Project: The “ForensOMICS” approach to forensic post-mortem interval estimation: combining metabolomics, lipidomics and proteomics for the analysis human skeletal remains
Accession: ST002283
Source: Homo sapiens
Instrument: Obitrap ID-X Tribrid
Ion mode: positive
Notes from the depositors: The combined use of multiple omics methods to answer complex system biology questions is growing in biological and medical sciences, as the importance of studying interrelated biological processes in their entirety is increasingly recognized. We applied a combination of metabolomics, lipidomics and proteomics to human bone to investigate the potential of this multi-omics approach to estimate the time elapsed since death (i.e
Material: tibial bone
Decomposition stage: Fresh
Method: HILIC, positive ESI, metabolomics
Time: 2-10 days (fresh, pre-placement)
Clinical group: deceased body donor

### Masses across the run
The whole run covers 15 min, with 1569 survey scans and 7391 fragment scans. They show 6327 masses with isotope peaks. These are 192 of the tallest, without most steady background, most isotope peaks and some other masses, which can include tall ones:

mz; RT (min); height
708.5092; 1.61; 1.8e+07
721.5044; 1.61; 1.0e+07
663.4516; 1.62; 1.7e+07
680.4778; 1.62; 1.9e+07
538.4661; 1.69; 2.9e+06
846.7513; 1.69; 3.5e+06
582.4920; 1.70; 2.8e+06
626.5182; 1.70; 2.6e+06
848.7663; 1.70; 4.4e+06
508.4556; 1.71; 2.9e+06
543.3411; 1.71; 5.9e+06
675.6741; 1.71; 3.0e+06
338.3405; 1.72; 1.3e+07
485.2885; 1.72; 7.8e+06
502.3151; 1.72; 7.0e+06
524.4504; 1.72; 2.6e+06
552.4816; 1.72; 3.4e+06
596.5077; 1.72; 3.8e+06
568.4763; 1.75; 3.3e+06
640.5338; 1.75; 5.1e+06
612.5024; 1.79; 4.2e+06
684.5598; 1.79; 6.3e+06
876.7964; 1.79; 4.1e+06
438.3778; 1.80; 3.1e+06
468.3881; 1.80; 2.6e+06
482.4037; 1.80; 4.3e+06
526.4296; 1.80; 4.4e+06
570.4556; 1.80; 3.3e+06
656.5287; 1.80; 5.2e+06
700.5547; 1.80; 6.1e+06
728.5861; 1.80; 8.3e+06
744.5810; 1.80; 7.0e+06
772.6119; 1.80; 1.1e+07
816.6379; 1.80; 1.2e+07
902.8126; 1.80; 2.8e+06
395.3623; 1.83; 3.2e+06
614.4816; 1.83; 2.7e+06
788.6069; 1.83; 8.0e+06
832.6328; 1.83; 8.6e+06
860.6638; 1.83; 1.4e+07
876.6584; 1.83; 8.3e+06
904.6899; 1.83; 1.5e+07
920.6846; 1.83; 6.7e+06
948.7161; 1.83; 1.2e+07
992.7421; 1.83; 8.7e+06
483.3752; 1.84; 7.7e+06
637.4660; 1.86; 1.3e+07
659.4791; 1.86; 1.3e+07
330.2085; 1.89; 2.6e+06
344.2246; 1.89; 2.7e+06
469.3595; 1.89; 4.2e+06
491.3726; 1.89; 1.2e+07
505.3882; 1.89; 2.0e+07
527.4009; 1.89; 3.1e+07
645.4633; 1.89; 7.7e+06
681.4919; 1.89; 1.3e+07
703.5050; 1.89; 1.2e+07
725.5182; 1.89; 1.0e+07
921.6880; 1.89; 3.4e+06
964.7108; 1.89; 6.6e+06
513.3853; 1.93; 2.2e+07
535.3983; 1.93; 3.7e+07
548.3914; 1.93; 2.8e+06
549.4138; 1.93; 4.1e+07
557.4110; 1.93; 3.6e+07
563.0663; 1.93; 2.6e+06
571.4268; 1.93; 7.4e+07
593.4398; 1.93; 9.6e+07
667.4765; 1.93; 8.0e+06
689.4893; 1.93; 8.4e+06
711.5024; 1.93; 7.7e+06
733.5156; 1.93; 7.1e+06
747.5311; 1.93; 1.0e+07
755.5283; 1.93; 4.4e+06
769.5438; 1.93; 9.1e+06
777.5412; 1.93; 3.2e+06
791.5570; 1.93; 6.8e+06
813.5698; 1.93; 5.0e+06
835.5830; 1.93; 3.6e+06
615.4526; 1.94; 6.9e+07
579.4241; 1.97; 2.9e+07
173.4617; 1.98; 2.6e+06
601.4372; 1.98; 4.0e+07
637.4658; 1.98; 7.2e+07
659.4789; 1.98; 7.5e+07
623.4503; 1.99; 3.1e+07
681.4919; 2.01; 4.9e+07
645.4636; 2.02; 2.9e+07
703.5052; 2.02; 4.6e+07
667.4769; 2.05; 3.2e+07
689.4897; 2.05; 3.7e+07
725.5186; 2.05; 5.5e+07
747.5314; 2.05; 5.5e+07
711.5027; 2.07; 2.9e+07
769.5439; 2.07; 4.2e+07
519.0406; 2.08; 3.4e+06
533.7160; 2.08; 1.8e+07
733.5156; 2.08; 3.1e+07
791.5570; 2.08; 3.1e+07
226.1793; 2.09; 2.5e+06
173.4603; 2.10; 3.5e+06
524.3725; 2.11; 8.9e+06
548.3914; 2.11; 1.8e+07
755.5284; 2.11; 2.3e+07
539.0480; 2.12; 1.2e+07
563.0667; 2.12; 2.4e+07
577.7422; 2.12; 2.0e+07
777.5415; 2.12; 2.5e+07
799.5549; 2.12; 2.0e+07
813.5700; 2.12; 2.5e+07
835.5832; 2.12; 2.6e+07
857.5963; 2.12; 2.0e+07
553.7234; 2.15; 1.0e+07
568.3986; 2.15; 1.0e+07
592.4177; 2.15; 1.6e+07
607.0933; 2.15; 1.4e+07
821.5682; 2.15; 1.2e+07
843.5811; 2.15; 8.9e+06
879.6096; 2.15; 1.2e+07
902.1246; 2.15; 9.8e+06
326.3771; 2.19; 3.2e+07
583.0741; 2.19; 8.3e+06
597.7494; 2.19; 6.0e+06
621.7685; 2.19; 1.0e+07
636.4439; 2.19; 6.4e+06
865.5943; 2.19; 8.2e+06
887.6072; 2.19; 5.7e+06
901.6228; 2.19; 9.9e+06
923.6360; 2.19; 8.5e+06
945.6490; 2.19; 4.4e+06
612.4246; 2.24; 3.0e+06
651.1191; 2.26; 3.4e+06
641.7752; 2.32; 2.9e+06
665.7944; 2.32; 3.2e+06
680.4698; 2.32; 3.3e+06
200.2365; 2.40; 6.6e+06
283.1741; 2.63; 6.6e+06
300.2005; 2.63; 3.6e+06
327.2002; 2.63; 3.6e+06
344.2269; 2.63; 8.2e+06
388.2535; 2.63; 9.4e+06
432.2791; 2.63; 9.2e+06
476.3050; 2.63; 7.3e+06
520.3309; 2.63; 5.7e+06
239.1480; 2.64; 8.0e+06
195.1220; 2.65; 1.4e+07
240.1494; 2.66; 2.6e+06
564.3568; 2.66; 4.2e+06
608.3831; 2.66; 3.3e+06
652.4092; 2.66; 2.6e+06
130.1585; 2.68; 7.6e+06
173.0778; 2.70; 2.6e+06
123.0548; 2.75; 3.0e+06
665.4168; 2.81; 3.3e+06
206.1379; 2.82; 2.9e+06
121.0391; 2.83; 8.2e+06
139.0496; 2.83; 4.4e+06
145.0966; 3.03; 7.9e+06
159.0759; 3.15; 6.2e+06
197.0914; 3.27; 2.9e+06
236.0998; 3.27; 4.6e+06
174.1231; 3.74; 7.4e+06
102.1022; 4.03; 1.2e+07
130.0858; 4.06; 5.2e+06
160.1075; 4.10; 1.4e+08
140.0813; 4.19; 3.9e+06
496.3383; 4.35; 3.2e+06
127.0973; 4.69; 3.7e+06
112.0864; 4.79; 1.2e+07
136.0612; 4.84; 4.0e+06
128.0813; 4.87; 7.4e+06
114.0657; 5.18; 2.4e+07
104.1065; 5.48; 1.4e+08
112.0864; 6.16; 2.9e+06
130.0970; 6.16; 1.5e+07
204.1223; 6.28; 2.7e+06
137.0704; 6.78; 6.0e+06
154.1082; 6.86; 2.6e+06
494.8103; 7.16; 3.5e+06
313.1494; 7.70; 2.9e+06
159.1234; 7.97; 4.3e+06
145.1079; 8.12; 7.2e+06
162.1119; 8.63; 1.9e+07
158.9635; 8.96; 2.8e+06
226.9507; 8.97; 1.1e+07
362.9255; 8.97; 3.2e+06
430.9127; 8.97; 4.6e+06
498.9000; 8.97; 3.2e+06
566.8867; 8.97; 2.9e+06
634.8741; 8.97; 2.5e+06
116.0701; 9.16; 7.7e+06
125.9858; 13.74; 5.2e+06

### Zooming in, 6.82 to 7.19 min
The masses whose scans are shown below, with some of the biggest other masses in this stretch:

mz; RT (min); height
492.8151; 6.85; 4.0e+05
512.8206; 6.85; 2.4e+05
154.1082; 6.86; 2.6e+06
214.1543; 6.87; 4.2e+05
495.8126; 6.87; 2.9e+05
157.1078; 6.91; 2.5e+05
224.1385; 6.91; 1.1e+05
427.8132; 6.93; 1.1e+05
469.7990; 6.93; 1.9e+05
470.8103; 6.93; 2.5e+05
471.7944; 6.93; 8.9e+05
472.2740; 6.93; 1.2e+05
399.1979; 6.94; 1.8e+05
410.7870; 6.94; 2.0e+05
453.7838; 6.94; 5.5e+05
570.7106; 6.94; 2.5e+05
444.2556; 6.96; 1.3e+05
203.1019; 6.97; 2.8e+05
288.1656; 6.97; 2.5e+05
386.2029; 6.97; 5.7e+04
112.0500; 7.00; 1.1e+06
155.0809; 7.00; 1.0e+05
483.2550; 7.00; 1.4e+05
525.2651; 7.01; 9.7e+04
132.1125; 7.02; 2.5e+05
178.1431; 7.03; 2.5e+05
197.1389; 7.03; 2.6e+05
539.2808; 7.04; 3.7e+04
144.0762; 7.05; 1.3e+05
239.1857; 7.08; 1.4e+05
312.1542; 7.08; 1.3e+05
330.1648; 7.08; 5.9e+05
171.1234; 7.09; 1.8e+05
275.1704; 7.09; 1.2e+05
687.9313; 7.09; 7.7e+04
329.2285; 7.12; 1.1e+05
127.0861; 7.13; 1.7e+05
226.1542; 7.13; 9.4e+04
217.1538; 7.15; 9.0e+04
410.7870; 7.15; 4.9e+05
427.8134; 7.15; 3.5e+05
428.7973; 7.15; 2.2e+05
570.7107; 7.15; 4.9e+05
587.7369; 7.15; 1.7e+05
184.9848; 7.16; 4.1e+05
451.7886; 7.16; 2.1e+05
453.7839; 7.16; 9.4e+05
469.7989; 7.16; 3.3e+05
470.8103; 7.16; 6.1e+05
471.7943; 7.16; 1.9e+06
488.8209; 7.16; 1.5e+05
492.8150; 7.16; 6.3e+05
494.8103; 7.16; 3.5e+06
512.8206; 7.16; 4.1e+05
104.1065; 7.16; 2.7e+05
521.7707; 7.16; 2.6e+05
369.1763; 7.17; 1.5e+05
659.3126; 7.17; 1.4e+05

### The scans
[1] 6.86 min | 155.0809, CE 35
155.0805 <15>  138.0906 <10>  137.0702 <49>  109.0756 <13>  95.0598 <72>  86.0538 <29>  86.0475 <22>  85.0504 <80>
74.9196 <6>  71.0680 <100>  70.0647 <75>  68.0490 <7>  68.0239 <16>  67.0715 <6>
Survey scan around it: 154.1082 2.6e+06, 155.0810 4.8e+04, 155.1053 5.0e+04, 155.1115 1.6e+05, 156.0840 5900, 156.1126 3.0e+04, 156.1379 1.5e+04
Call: C7H11N2O2+; most likely C7H10N2O2 as [M+H]+. No structure assigned. The spectrum may be mixed.

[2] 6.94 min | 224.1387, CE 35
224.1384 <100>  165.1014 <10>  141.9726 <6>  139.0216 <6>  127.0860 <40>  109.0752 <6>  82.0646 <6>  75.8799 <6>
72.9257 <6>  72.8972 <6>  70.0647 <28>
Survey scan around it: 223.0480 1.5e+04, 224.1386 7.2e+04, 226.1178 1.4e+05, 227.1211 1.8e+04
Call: Ion formula probably C11H18N3O2+. Confidence 0.80.
Structure candidates for C11H17N3O2 [M+H]+, most likely first:
- 2-prolyl-5-tert-butyl-[1,3,4]oxadiazole, CC(C)(C)c1nnc(C(=O)C2CCCN2)o1 (0.20)
- other (0.80)
Peaks:
- 70.0647 = C4H8N+ (C7H10N2O2 lost)
- 82.0646 = C5H8N+ (C6H10N2O2 lost)
- 109.0752 = C6H9N2+ (C5H9NO2 lost)
- 127.0860 = C6H11N2O+ (C5H7NO lost)
- 165.1014 = C9H13N2O+ (C2H5NO lost)
- 224.1384 = precursor

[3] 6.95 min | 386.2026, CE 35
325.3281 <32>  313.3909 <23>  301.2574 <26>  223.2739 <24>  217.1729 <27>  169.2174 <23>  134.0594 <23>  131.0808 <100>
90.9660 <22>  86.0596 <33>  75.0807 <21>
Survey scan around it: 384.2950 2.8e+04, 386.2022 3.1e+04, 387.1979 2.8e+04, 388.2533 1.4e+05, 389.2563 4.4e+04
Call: No confident match or formula.

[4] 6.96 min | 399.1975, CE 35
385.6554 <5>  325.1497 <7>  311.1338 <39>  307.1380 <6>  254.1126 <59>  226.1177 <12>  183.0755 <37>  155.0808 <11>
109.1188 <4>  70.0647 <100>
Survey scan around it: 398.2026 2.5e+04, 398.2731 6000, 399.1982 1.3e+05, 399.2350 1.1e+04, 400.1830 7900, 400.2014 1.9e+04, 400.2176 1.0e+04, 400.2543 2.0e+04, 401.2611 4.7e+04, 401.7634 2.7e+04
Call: Unassigned.

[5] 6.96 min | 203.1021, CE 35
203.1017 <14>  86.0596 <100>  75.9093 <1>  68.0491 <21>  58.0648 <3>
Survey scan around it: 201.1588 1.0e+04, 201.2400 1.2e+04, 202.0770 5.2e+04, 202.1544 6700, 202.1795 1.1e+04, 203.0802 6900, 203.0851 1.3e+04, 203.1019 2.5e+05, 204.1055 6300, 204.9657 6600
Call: [M+H]+ of C8H14N2O4; a weak lead is Hydroxyprolyl-Alanine, CC(NC(=O)C1CC(O)CN1)C(=O)O or something close to it. Confidence 0.51. Likely class: Carboxylic acids and derivatives.
Peaks:
- 68.0491 = C4H6N+ (C4H9NO4 lost)
- 86.0596 = C4H8NO+ (C4H7NO3 lost)
- 203.1017 = precursor

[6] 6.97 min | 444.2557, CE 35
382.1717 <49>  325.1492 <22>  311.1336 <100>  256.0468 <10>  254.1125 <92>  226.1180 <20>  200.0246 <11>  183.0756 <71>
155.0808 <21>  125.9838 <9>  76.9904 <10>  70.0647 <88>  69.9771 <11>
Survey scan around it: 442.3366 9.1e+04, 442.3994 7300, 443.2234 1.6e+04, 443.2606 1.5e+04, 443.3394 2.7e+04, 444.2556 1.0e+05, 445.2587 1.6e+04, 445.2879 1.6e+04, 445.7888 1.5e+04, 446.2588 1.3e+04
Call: No annotation.

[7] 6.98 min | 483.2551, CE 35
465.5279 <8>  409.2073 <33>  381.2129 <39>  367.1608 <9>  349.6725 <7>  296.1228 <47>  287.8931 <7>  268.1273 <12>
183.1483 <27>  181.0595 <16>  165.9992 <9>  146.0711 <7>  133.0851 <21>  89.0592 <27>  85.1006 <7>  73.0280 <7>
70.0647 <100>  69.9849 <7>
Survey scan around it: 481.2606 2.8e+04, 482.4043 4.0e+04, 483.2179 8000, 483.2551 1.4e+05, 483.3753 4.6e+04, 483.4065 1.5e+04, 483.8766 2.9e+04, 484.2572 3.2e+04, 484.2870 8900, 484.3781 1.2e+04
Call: Unassigned.

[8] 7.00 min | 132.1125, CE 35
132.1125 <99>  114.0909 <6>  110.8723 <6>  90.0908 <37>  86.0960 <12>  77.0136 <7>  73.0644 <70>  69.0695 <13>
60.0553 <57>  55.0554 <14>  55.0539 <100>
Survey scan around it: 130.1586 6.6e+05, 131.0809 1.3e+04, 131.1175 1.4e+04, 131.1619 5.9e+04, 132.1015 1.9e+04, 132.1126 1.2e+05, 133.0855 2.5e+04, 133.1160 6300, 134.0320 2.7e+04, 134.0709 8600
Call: Tentatively 4-Guanidino-1-butanol, N=C(N)NCCCCO (C5H13N3O, [M+H]+). Confidence 0.67. Likely class: Organonitrogen compounds.
Structure candidates for C5H13N3O [M+H]+, most likely first:
- 4-Guanidino-1-butanol, N=C(N)NCCCCO (0.67)
- other (0.33)
Peaks:
- 55.0539 = C4H7+ (CH7N3O lost)
- 73.0644 = C4H9O+ (CH5N3 lost)
- 90.0908 = C4H12NO+ (CH2N2 lost)
- 132.1125 = precursor

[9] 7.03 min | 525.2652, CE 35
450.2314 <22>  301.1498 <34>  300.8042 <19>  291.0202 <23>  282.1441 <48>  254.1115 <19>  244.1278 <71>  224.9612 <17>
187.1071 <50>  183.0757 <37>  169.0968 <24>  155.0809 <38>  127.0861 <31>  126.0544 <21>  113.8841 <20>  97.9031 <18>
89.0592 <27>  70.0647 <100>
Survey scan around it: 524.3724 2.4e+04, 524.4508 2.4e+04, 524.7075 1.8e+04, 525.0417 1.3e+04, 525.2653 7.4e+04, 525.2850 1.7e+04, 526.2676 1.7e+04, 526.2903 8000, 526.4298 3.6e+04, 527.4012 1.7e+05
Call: C23H37N6O8+; most likely C23H36N6O8 as [M+H]+. No structure assigned. Confidence 0.72.
Peaks:
- 70.0647 = C4H8N+
- 89.0592 = C4H9O2+
- 126.0544 = C6H8NO2+
- 127.0861 = C6H11N2O+
- 155.0809 = C7H11N2O2+
- 169.0968 = C8H13N2O2+
- 183.0757 = C8H11N2O3+
- 187.1071 = C8H15N2O3+
- 244.1278 = C10H18N3O4+
- 254.1115 = C11H16N3O4+
- 282.1441 = C13H20N3O4+
- 301.1498 = C12H21N4O5+
- 450.2314 = C21H32N5O6+ (C2H5NO2 lost)

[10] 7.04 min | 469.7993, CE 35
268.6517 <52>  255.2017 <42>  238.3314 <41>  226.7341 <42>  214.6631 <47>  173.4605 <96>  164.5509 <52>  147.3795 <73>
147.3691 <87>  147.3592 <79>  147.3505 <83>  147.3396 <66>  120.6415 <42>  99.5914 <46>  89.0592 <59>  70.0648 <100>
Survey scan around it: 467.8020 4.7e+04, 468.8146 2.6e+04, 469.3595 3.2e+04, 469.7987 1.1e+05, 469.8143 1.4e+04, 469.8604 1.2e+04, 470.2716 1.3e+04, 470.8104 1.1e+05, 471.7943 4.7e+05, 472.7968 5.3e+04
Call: Reads as inorganic or metal-containing ion. This scan alone may not settle the call. Confidence 0.78.

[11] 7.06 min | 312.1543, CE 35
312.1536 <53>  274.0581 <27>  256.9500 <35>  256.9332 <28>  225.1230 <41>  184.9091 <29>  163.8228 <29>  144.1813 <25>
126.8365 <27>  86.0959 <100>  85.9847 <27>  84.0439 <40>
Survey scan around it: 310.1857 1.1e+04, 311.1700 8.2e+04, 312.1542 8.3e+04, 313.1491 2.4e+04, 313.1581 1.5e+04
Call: Ion formula probably C14H22N3O5+.

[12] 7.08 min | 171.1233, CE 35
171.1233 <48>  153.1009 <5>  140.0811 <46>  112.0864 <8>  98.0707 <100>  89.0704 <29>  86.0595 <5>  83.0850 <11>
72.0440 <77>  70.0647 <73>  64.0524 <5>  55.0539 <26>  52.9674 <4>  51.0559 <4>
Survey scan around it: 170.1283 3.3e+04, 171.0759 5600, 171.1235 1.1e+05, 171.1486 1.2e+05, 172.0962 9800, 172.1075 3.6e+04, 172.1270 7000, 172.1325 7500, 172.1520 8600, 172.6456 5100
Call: C7H15N4O+; most likely C7H14N4O as [M+H]+. No structure assigned. Confidence 0.73. The spectrum may be mixed.
Peaks:
- 55.0539 = C4H7+ (C3H8N4O lost)
- 70.0647 = C4H8N+ (C3H7N3O lost)
- 72.0440 = C3H6NO+ (C4H9N3 lost)
- 86.0595 = C4H8NO+ (C3H7N3 lost)
- 89.0704 = C3H9N2O+ (C4H6N2 lost)
- 98.0707 = C4H8N3+ (C3H7NO lost)
- 112.0864 = C5H10N3+ (C2H5NO lost)
- 140.0811 = C6H10N3O+ (CH5N lost)
- 171.1233 = precursor

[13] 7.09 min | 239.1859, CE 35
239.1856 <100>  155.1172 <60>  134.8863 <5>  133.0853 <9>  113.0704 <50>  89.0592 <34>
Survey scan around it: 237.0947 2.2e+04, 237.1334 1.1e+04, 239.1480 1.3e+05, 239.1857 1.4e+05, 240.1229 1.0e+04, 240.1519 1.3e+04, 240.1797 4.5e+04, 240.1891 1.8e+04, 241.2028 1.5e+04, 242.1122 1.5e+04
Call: Ion formula probably C12H23N4O+. This scan alone may not settle the call. Confidence 0.76.
Peaks:
- 113.0704 = C5H9N2O+ (C7H14N2 lost)
- 155.1172 = C8H15N2O+ (C4H8N2 lost)
- 239.1856 = precursor

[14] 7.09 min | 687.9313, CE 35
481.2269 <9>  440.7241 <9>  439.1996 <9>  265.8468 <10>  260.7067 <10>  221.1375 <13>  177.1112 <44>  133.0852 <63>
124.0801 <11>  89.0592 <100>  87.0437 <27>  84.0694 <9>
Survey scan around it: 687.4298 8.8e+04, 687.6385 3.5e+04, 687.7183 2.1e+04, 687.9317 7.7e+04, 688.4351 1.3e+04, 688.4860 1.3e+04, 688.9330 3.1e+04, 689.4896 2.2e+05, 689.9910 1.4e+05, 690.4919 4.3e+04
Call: No confident match or formula. The spectrum may be mixed.

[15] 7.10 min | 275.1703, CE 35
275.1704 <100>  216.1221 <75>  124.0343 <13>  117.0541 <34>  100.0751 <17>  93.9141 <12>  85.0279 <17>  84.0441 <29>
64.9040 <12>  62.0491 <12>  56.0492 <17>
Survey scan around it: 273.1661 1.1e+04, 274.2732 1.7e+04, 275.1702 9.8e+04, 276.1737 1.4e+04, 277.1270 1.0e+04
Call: C11H23N4O4+; most likely C11H22N4O4 as [M+H]+. No structure assigned. Confidence 0.88.
Structure candidates for C11H22N4O4 [M+H]+, most likely first:
- COC(=O)CC(O)CNC(=O)CCCCN=C(N)N (in silico) (0.15)
- other (0.85)
Peaks:
- 56.0492 = C3H6N+
- 84.0441 = C4H6NO+ (C7H17N3O3 lost)
- 85.0279 = C4H5O2+ (C7H18N4O2 lost)
- 100.0751 = C5H10NO+ (C6H13N3O3 lost)
- 117.0541 = C5H9O3+ (C6H14N4O lost)
- 216.1221 = C10H18NO4+ (CH5N3 lost)
- 275.1704 = precursor

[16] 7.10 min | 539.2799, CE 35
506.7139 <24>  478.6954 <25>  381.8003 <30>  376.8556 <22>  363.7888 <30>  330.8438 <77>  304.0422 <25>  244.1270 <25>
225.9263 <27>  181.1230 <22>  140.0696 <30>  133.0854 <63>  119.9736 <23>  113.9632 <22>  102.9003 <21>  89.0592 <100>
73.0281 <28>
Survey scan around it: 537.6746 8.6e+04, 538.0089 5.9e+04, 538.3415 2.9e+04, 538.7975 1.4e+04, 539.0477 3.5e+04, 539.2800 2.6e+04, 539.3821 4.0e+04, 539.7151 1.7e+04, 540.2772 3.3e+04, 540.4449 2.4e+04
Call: Ion formula probably C24H39N6O8+. The call may need more than this one scan. Much of the strong signal is not assigned to this ion. The spectrum may be mixed.

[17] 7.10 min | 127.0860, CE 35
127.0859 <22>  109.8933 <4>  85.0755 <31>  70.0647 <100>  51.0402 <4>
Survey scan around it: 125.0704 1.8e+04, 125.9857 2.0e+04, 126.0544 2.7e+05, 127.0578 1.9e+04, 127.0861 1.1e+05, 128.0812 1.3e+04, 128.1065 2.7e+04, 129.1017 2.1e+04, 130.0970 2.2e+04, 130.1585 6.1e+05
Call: C6H11N2O+; most likely C6H10N2O as [M+H]+. No structure assigned. Confidence 0.83.
Structure candidates for C6H10N2O [M+H]+, most likely first:
- 4-Morpholineacetonitrile, N#CCN1CCOCC1 (0.25)
- other (0.75)
Peaks:
- 70.0647 = C4H8N+ (C2H3NO lost)
- 85.0755 = C4H9N2+ (C2H2O lost)
- 127.0859 = precursor

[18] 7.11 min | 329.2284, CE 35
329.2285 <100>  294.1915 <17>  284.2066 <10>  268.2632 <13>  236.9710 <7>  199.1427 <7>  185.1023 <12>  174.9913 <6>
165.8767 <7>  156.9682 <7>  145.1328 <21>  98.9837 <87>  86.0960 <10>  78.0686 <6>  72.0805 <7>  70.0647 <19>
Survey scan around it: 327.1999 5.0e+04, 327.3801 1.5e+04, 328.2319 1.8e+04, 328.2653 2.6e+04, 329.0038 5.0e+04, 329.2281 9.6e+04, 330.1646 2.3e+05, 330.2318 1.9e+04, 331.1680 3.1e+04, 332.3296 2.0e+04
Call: Mass differences fit H2O + NH3 to 294.1915, CH3NO to 284.2066.

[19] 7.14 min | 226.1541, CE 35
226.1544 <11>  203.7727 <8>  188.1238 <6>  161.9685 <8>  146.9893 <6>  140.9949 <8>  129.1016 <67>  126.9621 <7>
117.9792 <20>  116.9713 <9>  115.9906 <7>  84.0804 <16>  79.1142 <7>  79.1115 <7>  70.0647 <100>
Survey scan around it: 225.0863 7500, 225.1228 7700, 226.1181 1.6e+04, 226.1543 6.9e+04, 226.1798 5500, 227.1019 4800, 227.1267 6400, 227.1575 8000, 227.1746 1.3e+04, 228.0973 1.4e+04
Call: Ion formula probably C11H20N3O2+. The call may need more than this one scan. Confidence 0.84.
Structure candidates for C11H19N3O2 [M+H]+, most likely first:
- N-(2-oxoazepan-3-yl)pyrrolidine-2-carboxamide, O=C(NC1CCCCNC1=O)C1CCCN1 (0.11)
- other (0.89)
Peaks:
- 70.0647 = C4H8N+ (C7H12N2O2 lost)
- 84.0804 = C5H10N+ (C6H10N2O2 lost)
- 129.1016 = C6H13N2O+ (C5H7NO lost)
- 226.1544 = precursor

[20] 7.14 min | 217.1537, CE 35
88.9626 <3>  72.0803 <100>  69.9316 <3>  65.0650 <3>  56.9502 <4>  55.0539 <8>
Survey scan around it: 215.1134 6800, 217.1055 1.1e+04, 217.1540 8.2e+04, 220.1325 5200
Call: [M+H]+ of C10H20N2O3; a weak lead is Valylvaline, CC(C)C(N)C(=O)NC(C(=O)O)C(C)C or something close to it. Confidence 0.57. Likely class: Carboxylic acids and derivatives.
Peaks:
- 55.0539 = C4H7+ (C6H14N2O3 lost)
- 72.0803 = C4H10N+ (C6H11NO3 lost)

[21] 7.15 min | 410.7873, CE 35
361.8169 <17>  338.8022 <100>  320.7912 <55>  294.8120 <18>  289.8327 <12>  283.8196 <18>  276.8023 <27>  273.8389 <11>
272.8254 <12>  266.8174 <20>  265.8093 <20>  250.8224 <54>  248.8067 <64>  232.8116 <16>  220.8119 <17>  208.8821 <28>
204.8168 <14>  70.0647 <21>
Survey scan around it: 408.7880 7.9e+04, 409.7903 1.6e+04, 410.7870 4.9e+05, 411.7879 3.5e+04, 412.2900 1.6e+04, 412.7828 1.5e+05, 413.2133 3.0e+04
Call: Reads as inorganic or metal-containing ion. Confidence 0.80.

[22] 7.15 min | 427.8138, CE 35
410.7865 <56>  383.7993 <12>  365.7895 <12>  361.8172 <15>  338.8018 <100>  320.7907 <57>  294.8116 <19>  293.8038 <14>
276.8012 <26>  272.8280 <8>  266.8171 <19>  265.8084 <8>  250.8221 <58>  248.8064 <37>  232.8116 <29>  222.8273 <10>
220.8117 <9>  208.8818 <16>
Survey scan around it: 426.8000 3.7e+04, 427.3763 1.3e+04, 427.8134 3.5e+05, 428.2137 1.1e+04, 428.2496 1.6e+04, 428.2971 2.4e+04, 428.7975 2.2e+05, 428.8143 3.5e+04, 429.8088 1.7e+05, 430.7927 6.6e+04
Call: Reads as inorganic or metal-containing ion. Confidence 0.80.

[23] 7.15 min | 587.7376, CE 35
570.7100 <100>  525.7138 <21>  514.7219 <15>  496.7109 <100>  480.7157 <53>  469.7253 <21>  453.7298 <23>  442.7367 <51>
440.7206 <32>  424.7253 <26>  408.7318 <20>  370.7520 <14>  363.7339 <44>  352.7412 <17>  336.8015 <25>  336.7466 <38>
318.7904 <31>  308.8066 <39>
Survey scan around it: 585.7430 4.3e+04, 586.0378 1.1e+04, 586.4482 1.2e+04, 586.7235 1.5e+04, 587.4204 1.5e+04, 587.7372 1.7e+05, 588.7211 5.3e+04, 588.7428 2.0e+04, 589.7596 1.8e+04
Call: Reads as inorganic or metal-containing ion. Confidence 0.80.

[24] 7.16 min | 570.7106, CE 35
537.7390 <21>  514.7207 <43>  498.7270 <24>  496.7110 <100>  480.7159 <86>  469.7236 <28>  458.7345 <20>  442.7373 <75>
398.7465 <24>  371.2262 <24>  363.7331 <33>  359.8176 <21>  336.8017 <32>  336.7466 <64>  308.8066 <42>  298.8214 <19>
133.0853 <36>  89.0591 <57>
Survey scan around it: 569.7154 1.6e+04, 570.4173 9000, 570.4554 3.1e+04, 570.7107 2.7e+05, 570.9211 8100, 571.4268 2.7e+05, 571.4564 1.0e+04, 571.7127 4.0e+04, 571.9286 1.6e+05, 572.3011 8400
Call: Reads as inorganic or metal-containing ion. Confidence 0.80.

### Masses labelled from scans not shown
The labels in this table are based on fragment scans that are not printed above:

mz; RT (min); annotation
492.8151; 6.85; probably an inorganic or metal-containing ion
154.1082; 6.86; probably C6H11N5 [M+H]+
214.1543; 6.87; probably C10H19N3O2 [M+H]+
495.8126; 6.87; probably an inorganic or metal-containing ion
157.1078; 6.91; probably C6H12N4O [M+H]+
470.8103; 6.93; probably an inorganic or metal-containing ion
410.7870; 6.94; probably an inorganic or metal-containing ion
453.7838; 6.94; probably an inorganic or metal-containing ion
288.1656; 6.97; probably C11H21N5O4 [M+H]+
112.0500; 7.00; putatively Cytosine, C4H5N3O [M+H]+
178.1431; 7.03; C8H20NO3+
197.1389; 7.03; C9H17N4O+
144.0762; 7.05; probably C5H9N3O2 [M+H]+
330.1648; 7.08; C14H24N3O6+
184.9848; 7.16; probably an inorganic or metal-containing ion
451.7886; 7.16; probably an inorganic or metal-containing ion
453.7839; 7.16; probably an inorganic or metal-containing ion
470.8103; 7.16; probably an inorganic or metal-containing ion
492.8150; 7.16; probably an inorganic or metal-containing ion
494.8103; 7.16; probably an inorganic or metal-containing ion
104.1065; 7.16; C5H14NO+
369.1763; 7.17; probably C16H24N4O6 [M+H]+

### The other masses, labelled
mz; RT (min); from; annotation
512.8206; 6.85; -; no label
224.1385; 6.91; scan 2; tentatively C11H18N3O2+
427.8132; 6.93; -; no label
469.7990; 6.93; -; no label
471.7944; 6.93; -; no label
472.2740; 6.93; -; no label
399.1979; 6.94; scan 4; no label
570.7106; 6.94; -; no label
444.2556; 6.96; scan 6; no label
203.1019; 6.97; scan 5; tentatively Hydroxyprolyl-Alanine or an isomer, C8H14N2O4 [M+H]+
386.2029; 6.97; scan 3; no label
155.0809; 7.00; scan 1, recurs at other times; probably C7H10N2O2 [M+H]+ (the spectrum may be mixed) (perhaps background, or a peak's tail)
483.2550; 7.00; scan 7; no label
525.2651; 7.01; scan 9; probably C23H36N6O8 [M+H]+
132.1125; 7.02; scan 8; tentatively 4-Guanidino-1-butanol, C5H13N3O [M+H]+
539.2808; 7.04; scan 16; tentatively C24H39N6O8+ (the spectrum may be mixed)
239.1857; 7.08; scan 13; tentatively C12H23N4O+
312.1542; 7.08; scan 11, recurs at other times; tentatively C14H22N3O5+ (perhaps background, or a peak's tail)
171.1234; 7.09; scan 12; probably C7H14N4O [M+H]+ (the spectrum may be mixed)
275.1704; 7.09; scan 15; probably C11H22N4O4 [M+H]+
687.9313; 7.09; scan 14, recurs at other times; no label (perhaps background, or a peak's tail)
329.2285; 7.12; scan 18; no label
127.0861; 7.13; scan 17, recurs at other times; probably C6H10N2O [M+H]+ (perhaps background, or a peak's tail)
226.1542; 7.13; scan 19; tentatively C11H20N3O2+
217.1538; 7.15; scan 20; tentatively Valylvaline or an isomer, C10H20N2O3 [M+H]+
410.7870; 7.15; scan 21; probably an inorganic or metal-containing ion
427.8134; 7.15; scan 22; probably an inorganic or metal-containing ion
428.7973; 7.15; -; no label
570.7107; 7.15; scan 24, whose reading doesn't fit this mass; no label
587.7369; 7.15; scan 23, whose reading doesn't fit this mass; no label
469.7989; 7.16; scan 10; probably an inorganic or metal-containing ion
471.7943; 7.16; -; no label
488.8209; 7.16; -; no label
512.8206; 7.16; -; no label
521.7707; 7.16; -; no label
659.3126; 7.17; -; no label